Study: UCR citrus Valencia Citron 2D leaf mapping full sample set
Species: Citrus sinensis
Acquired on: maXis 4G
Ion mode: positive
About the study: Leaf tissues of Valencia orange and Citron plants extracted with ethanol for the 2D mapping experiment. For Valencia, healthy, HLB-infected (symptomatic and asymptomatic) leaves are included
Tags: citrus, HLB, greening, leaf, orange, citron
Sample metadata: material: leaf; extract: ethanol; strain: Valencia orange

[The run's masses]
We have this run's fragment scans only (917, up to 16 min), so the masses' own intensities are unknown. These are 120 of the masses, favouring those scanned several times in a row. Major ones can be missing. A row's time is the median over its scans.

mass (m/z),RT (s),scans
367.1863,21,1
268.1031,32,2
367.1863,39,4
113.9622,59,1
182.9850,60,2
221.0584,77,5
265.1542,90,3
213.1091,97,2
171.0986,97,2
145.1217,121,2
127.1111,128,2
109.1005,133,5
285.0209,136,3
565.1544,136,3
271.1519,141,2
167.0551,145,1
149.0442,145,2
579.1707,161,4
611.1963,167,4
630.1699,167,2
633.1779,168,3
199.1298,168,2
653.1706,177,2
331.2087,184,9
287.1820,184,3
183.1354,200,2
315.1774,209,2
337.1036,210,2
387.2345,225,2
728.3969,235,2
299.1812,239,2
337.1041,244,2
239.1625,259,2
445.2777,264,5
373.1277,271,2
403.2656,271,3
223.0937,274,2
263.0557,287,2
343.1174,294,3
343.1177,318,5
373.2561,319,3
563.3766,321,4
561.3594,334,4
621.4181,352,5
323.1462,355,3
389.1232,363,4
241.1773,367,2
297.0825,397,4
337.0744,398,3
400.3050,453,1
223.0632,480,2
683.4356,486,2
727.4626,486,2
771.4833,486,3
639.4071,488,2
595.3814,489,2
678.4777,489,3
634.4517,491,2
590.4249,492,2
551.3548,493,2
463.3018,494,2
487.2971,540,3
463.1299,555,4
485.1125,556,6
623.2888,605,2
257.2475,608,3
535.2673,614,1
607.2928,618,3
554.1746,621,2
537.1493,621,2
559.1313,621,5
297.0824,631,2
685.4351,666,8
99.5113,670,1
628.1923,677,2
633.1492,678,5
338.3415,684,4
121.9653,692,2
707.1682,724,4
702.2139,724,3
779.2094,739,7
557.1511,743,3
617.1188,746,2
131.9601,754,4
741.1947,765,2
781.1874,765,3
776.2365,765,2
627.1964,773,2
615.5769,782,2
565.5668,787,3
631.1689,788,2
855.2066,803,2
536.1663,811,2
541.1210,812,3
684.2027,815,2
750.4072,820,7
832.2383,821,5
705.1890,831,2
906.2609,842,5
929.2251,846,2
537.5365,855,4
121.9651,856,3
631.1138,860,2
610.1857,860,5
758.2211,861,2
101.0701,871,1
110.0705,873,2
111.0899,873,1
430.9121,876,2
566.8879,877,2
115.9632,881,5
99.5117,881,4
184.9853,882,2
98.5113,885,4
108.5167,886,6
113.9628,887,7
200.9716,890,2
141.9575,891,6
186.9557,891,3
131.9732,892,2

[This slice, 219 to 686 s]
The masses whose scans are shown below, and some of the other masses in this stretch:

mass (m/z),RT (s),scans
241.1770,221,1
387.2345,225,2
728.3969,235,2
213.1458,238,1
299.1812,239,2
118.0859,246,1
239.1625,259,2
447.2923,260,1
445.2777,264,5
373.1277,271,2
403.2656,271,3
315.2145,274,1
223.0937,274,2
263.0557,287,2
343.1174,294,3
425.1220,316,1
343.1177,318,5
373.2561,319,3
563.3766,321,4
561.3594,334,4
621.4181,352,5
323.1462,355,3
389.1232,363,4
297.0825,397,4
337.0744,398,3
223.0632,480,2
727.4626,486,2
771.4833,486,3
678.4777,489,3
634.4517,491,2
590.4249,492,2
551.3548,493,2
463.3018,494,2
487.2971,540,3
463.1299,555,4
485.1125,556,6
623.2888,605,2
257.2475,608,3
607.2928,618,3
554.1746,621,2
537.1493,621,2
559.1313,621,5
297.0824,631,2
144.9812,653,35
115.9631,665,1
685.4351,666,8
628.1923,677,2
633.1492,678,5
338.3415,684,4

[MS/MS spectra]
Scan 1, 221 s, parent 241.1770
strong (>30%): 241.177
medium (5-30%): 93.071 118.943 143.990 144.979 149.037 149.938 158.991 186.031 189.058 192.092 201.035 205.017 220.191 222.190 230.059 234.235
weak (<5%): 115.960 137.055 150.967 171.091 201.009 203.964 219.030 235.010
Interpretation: Composition C12H26NaO3+; not identified further. Another ion of the same compound would help confirm this.

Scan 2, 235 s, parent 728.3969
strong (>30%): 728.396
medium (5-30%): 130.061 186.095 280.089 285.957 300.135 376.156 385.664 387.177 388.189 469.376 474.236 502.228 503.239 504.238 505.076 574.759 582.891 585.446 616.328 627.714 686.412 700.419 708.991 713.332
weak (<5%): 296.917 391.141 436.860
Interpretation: Tentative composition C36H54N7O9+. A better scan would help confirm this. (p = 0.73).
Chance of each structure for C36H53N7O9 [M+H]+: CC(C)CC1NC(=O)C(Cc2ccc(O)cc2)NC(=O)CNC(=O)C(CO)NC(=O)C2CCCN2C(=O)C2CCCN2C(=O)C(CC(C)C)NC1=O (13%); Citrusin III, CC(C)CC1NC(=O)C2CCCN2C(=O)C(CO)NC(=O)CNC(=O)C(Cc2ccc(O)cc2)NC(=O)C2CCCN2C(=O)C(CC(C)C)NC1=O (6%); none of these (81%)

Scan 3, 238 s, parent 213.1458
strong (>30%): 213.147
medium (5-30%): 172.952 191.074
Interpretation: Composition C10H22NaO3+; not identified further. Another ion of the same compound would help confirm this.

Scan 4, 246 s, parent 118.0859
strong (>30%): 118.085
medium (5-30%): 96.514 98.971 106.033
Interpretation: Tentative composition C5H12NO2+. A better scan would help confirm this.

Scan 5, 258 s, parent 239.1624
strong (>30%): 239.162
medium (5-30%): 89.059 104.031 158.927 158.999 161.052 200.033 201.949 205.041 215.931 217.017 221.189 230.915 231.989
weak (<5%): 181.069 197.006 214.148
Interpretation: Composition C12H24NaO3+; not identified further. Another ion of the same compound would help confirm this.

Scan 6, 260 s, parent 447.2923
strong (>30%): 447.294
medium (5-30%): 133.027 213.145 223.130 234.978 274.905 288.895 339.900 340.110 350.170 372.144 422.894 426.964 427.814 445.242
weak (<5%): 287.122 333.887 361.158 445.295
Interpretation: Tentative composition C21H44NaO8+. Another ion of the same compound would help confirm this.

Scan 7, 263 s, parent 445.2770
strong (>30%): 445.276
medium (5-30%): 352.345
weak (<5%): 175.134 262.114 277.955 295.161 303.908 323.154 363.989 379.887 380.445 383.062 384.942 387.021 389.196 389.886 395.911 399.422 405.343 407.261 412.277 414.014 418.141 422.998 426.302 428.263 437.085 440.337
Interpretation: Tentative composition C21H42NaO8+. Another ion of the same compound would help confirm this.

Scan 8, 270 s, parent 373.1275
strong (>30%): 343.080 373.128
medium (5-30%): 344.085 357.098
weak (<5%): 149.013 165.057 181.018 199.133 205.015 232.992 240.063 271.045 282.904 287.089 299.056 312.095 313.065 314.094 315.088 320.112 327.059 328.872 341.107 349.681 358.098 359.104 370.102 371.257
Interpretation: Likely formula C20H20O7 ([M+H]+, ion C20H21O7+). (p = 0.90) Likely class: Flavonoids.

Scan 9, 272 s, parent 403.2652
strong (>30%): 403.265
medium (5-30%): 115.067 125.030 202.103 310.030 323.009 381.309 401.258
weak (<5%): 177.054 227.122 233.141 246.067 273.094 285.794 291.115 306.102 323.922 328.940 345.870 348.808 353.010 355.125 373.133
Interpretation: Tentative composition C19H40NaO7+. Another ion of the same compound would help confirm this.

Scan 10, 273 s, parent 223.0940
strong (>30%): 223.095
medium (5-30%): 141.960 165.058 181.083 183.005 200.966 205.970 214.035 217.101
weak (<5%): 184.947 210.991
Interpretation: Composition C10H16NaO4+; not identified further. Another ion of the same compound would help confirm this.

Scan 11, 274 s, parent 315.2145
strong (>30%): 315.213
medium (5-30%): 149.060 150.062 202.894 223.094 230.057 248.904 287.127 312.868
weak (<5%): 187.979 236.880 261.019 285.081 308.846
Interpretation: Composition C15H32NaO5+; not identified further. Another ion of the same compound would help confirm this.

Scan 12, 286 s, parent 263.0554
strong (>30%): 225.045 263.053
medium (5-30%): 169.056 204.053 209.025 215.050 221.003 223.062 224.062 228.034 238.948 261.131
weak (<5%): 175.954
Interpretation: Reads as siloxane background ion. A better scan would help confirm this. (p = 0.93)

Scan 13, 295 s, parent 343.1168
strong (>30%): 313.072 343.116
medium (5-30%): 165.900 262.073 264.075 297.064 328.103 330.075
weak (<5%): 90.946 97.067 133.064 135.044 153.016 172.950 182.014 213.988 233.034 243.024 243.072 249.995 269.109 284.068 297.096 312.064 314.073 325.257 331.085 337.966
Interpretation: Assigned ions: 313.072 C17H13O6+, 135.044 C8H7O2+, 133.064 C9H9O+. Tentative composition C19H19O6+. (p = 0.55)

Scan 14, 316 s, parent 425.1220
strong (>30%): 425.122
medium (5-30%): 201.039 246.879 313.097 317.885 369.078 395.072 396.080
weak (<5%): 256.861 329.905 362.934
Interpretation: Fragments: 395.072 C19H16NaO8+, 201.039 C8H9O6+. Likely formula C21H22O8 ([M+Na]+, ion C21H22NaO8+). (p = 0.73). Likely class: Flavonoids.
Chance of each structure for C21H22O8 [M+Na]+: COc1ccc(OC)c(-c2cc(=O)c3c(OC)c(OC)c(OC)c(OC)c3o2)c1 (14%); none of these (86%)

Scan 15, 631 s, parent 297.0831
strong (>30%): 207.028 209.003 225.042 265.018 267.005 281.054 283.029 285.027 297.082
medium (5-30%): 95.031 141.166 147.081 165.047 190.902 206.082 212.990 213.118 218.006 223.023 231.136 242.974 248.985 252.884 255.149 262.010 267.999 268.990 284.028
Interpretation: Reads as siloxane background ion. A better scan would help confirm this. (p = 0.93)

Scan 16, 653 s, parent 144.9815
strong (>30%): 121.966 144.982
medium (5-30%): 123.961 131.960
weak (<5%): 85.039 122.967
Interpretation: Reads as inorganic or metal-containing ion. (p = 0.80)

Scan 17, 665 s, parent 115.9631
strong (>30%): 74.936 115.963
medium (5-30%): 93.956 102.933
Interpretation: Reads as inorganic or metal-containing ion. A better scan would help confirm this. (p = 0.76)

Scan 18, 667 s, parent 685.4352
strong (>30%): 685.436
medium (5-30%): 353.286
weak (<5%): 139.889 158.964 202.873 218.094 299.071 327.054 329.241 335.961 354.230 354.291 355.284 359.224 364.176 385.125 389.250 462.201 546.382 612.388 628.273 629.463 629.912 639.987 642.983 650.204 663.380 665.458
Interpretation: Tentative composition C42H63NaO4P+. Another ion of the same compound would help confirm this.

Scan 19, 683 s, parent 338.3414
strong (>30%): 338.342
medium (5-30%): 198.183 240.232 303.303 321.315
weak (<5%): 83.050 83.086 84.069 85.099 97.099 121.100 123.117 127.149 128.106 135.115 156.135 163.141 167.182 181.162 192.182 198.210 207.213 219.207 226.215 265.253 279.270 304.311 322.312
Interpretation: Tentatively the lipid FA 22:1 amide (C22H43NO, [M+H]+). (p = 0.56)

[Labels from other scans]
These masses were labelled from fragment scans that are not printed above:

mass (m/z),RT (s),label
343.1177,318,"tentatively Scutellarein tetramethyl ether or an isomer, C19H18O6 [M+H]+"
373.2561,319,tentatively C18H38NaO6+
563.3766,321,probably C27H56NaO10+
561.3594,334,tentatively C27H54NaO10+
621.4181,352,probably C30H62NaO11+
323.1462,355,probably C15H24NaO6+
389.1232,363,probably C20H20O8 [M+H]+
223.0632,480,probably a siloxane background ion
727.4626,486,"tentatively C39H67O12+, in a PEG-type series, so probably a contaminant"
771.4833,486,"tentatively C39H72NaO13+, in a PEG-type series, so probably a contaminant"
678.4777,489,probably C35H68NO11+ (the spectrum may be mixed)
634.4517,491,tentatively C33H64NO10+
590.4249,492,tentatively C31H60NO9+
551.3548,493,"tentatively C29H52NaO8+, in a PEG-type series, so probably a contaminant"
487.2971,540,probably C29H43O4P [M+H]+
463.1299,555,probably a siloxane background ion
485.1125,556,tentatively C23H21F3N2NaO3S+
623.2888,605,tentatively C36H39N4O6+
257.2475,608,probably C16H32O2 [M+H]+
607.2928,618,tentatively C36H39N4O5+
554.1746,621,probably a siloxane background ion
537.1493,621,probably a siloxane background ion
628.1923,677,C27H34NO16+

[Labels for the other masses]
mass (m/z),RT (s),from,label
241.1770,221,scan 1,probably C12H26NaO3+
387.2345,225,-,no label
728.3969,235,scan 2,tentatively C36H54N7O9+
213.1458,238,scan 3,probably C10H22NaO3+
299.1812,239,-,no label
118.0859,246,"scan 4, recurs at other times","tentatively C5H12NO2+ (perhaps background, or a peak's tail)"
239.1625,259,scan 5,probably C12H24NaO3+
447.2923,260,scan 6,tentatively C21H44NaO8+
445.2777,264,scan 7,tentatively C21H42NaO8+
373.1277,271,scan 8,probably C20H20O7 [M+H]+
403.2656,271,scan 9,tentatively C19H40NaO7+
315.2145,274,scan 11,probably C15H32NaO5+
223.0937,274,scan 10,probably C10H16NaO4+
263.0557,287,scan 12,probably a siloxane background ion
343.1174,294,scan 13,tentatively C19H19O6+
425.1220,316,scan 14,probably C21H22O8 [M+Na]+
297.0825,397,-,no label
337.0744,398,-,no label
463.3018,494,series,"probably a PEG-type polymer or detergent, one of a series with steps of C2H4O"
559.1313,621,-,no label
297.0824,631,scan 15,probably a siloxane background ion
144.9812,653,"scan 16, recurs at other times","probably an inorganic or metal-containing ion (perhaps background, or a peak's tail)"
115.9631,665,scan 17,probably an inorganic or metal-containing ion
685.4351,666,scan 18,tentatively C42H63NaO4P+
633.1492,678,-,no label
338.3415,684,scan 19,"tentatively FA 22:1 amide, C22H43NO [M+H]+, usually a lab contaminant"